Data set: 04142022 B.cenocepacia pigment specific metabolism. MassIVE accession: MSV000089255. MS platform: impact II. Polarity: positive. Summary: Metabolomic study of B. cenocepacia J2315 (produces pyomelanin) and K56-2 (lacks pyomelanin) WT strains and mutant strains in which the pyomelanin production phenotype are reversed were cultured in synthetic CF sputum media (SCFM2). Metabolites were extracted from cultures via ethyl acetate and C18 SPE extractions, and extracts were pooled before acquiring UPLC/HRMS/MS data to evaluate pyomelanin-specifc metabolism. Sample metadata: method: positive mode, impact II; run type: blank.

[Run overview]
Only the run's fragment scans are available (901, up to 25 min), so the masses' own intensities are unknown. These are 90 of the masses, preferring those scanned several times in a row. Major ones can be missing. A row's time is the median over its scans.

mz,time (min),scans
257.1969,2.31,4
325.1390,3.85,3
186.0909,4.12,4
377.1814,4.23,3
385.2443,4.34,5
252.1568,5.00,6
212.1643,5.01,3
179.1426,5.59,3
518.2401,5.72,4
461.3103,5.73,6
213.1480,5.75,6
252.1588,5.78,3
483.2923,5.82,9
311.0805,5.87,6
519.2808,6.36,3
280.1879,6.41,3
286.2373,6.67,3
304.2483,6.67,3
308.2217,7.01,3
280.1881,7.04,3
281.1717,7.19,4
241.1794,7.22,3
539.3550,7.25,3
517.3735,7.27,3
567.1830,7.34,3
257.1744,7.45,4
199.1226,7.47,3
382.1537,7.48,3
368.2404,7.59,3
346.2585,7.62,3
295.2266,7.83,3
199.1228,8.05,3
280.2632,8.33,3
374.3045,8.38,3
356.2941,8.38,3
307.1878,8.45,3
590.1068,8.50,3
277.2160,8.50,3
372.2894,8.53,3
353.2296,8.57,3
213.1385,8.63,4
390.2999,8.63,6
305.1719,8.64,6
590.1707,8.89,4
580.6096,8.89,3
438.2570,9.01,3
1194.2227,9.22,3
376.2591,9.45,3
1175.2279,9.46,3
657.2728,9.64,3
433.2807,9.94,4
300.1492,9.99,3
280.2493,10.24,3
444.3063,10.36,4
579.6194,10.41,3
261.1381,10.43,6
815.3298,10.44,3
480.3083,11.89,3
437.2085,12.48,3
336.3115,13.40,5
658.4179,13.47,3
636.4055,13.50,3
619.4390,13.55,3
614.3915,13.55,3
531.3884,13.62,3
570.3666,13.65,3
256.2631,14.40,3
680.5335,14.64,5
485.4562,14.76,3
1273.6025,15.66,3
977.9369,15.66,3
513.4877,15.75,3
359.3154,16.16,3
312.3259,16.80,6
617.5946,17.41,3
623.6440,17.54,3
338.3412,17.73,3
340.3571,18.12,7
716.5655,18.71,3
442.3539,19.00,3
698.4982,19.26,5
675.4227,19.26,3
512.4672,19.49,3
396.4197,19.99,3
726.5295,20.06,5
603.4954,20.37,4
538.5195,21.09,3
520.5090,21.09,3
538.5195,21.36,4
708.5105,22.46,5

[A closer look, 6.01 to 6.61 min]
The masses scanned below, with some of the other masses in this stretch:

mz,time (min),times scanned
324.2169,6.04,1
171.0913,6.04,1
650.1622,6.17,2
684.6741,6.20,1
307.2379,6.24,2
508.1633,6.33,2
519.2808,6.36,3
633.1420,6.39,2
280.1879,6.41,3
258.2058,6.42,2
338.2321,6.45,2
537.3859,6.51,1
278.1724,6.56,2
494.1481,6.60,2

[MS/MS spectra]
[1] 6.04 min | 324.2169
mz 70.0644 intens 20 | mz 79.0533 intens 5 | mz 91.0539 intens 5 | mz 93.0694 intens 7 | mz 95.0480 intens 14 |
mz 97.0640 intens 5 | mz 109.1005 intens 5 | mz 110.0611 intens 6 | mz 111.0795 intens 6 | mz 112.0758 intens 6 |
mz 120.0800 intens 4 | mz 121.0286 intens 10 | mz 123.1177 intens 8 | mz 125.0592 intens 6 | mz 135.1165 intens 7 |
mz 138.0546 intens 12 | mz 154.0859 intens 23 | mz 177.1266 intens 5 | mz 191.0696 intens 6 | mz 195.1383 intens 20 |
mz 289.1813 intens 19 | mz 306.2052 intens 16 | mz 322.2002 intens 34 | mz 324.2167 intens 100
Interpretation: Likely formula C18H29NO4 ([M+H]+, ion C18H30NO4+).
Peaks: 70.0644: C4H8N+; 79.0533: C6H7+; 91.0539: C7H7+; 93.0694: C7H9+; 95.0480: C6H7O+; 97.0640: C6H9O+; 109.1005: C8H13+; 111.0795: C7H11O+; 112.0758: C6H10NO+; 120.0800: C8H10N+; 121.0286: C7H5O2+; 125.0592: C7H9O2+; 135.1165: C10H15+; 138.0546: C7H8NO2+; 154.0859: C8H12NO2+; 177.1266: C12H17O+; 195.1383: C12H19O2+; 306.2052: C18H28NO3+ (loss of H2O); 324.2167: C18H30NO4+ (precursor)
Candidates for C18H29NO4 [M+H]+, with the chance of each: O=C(CCCCCCCCCO)NCCc1ccc(O)c(O)c1, p=49%; CC(O)CCCCCCCC(=O)NCCc1ccc(O)c(O)c1 (in silico), p=3%; something else, p=48%

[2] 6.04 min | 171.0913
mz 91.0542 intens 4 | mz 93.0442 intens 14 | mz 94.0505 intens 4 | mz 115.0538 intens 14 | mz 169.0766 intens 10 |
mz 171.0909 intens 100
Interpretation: Likely formula C11H10N2 ([M+H]+, ion C11H11N2+).
Peaks: 91.0542: C7H7+ (loss of C4H4N2); 93.0442: C5H5N2+ (loss of C6H6); 115.0538: C9H7+ (loss of C2H4N2); 171.0909: C11H11N2+ (precursor)

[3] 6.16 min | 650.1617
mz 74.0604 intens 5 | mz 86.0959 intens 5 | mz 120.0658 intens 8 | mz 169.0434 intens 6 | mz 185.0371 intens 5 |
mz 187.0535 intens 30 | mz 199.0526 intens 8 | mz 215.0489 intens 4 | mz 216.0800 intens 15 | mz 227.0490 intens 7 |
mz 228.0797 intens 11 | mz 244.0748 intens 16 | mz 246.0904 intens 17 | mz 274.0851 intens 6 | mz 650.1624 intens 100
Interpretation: Low-mass fragments fit 120.0658 C4H10NO3+, 86.0959 C5H12N+, 74.0604 C3H8NO+.

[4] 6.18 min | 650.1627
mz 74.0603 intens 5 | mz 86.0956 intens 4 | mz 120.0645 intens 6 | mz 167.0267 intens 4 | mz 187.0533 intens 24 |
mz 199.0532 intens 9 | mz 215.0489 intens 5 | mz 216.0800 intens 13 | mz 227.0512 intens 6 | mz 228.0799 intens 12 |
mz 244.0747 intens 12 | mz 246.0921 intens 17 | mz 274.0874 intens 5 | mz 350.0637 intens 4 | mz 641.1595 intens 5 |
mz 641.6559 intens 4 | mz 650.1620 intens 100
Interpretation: Low-mass fragments fit 86.0956 C5H12N+, 74.0603 C3H8NO+.

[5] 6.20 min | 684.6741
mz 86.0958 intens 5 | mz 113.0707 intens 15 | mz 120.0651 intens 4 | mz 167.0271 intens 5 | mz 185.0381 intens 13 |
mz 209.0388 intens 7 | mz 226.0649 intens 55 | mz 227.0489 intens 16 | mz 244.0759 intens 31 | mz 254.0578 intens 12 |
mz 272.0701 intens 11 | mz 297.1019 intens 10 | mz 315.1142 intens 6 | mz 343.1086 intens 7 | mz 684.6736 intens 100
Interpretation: Low-mass fragments fit 120.0651 C4H10NO3+, 113.0707 C5H9N2O+, 86.0958 C5H12N+.

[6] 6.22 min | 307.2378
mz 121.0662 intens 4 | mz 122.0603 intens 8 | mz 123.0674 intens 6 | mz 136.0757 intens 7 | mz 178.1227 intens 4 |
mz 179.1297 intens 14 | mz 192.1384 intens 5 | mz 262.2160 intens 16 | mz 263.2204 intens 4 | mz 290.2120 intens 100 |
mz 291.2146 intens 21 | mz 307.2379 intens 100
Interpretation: Composition C18H31N2O2+; not identified further.

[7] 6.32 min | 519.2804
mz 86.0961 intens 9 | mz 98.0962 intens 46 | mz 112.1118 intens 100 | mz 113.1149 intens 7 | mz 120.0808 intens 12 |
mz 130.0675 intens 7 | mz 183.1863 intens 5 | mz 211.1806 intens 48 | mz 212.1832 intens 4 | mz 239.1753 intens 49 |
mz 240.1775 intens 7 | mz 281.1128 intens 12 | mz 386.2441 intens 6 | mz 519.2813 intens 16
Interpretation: Low-mass fragments fit 120.0808 C8H10N+, 112.1118 C7H14N+, 98.0962 C6H12N+, 86.0961 C5H12N+.

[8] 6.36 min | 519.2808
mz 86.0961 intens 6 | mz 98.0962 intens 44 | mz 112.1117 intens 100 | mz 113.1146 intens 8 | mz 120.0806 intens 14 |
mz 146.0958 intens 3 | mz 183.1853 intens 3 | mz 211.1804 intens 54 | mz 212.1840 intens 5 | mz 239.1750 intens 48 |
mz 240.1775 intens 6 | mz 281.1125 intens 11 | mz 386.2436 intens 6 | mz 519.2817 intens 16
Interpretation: Low-mass fragments fit 120.0806 C8H10N+, 112.1117 C7H14N+, 98.0962 C6H12N+, 86.0961 C5H12N+. Tentative formulas, best first: C26H39N4O7+, score 0.24.

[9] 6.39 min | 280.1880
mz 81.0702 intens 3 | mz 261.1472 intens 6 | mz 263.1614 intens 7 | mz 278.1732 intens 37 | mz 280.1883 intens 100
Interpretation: Best ion formula, uncertain: C14H27NNaO3+.

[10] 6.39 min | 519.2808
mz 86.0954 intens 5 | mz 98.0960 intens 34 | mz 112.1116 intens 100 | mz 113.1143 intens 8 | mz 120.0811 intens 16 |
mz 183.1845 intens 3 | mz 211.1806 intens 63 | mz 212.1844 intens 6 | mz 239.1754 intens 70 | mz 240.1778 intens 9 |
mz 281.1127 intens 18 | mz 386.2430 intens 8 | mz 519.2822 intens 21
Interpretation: Low-mass fragments fit 120.0811 C8H10N+, 112.1116 C7H14N+, 98.0960 C6H12N+. Tentative formulas, best first: C26H39N4O7+, score 0.18.

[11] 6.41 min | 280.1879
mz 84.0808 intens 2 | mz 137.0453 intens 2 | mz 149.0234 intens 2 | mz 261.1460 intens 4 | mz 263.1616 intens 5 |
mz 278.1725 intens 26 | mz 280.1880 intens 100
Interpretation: Best ion formula, uncertain: C14H27NNaO3+.

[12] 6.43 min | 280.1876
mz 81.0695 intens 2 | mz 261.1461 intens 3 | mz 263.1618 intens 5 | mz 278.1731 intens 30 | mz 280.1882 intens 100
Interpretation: Best ion formula, uncertain: C14H27NNaO3+.

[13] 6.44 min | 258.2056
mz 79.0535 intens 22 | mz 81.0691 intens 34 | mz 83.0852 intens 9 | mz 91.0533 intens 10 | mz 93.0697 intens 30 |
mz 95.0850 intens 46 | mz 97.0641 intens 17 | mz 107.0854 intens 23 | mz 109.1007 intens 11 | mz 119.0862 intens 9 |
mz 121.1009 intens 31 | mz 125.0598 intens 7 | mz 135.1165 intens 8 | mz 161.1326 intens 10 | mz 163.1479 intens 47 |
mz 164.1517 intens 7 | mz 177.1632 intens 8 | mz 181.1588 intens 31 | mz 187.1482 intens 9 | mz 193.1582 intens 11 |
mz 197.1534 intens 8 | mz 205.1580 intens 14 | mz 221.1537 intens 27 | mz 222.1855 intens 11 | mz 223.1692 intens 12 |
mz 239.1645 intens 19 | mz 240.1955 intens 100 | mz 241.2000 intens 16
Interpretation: Composition C14H28NO3+; not identified further.
Peaks: 79.0535: C6H7+; 81.0691: C6H9+; 83.0852: C6H11+; 91.0533: C7H7+; 93.0697: C7H9+; 95.0850: C7H11+; 97.0641: C6H9O+; 107.0854: C8H11+; 109.1007: C8H13+; 119.0862: C9H11+; 121.1009: C9H13+; 125.0598: C7H9O2+; 135.1165: C10H15+; 161.1326: C12H17+; 163.1479: C12H19+; 177.1632: C13H21+; 181.1588: C12H21O+ (loss of C2H7NO2); 187.1482: C14H19+; 193.1582: C13H21O+; 197.1534: C12H21O2+ (loss of C2H7NO); 205.1580: C14H21O+ (loss of 2 H2O + NH3); 222.1855: C14H24NO+ (loss of 2 H2O); 223.1692: C14H23O2+ (loss of H2O + NH3); 240.1955: C14H26NO2+ (loss of H2O)

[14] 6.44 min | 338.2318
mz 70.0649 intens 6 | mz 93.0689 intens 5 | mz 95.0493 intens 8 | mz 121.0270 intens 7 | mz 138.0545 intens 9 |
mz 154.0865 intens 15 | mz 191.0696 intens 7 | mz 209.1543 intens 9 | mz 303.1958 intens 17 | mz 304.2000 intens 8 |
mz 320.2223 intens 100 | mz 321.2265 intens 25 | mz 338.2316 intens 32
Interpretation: Likely formula C19H31NO4 ([M+H]+, ion C19H32NO4+).
Peaks: 70.0649: C4H8N+; 93.0689: C7H9+; 95.0493: C6H7O+; 138.0545: C7H8NO2+; 154.0865: C8H12NO2+; 303.1958: C19H27O3+ (loss of H2O + NH3); 320.2223: C19H30NO3+ (loss of H2O); 338.2316: C19H32NO4+ (precursor)

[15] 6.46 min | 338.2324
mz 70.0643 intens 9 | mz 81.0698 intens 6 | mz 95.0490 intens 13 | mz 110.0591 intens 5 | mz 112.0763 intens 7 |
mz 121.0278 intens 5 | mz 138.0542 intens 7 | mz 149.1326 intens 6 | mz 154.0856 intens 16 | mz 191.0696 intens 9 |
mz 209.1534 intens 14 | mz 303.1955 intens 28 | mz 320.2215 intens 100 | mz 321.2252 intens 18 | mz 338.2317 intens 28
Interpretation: Likely formula C19H31NO4 ([M+H]+, ion C19H32NO4+).
Peaks: 70.0643: C4H8N+; 81.0698: C6H9+; 95.0490: C6H7O+; 110.0591: C6H8NO+; 112.0763: C6H10NO+; 121.0278: C7H5O2+; 138.0542: C7H8NO2+; 149.1326: C11H17+; 154.0856: C8H12NO2+; 209.1534: C13H21O2+; 303.1955: C19H27O3+ (loss of H2O + NH3); 320.2215: C19H30NO3+ (loss of H2O); 338.2317: C19H32NO4+ (precursor)

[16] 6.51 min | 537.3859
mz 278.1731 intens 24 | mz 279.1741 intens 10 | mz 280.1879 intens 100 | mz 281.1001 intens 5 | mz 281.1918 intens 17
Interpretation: Composition C28H54N2NaO6+; not identified further.
Peaks: 280.1879: C14H27NNaO3+

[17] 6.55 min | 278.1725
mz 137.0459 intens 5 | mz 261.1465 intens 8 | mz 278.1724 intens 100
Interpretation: Likely formula C14H25NO3 ([M+Na]+, ion C14H25NNaO3+). A better scan would help confirm this.
Peaks: 261.1465: C14H22NaO3+ (loss of NH3); 278.1724: C14H25NNaO3+ (precursor)
Candidates for C14H25NO3 [M+Na]+, with the chance of each: 11-(prop-2-enoylamino)undecanoic acid, C=CC(=O)NCCCCCCCCCCC(=O)O, p=9%; 5-amino-2-(1-oxaspiro[4.4]nonan-2-ylmethyl)pentanoic acid, NCCCC(CC1CCC2(CCCC2)O1)C(=O)O, p=4%; 4-amino-2-(1-oxaspiro[4.5]decan-2-ylmethyl)butanoic acid, NCCC(CC1CCC2(CCCCC2)O1)C(=O)O, p=3%; something else, p=84%

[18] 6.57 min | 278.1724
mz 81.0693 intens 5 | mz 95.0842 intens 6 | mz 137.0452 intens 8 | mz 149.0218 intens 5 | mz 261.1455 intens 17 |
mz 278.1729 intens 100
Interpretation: Likely formula C14H25NO3 ([M+Na]+, ion C14H25NNaO3+). A better scan would help confirm this.
Peaks: 81.0693: C6H9+; 261.1455: C14H22NaO3+ (loss of NH3); 278.1729: C14H25NNaO3+ (precursor)
Candidates for C14H25NO3 [M+Na]+, with the chance of each: 11-(prop-2-enoylamino)undecanoic acid, C=CC(=O)NCCCCCCCCCCC(=O)O, p=9%; 5-amino-2-(1-oxaspiro[4.4]nonan-2-ylmethyl)pentanoic acid, NCCCC(CC1CCC2(CCCC2)O1)C(=O)O, p=4%; 4-amino-2-(1-oxaspiro[4.5]decan-2-ylmethyl)butanoic acid, NCCC(CC1CCC2(CCCCC2)O1)C(=O)O, p=3%; something else, p=84%

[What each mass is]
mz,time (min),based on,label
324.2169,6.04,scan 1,probably C18H29NO4 [M+H]+
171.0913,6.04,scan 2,probably C11H10N2 [M+H]+
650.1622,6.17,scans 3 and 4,unknown
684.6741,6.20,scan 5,unknown
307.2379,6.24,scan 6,probably C18H31N2O2+
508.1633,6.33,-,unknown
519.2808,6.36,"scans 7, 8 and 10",unknown
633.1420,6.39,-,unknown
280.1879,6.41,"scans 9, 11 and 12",tentatively C14H27NNaO3+
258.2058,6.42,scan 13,C14H28NO3+
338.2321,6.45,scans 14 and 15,probably C19H31NO4 [M+H]+
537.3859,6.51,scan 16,C28H54N2NaO6+
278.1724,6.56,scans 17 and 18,probably C14H25NO3 [M+Na]+
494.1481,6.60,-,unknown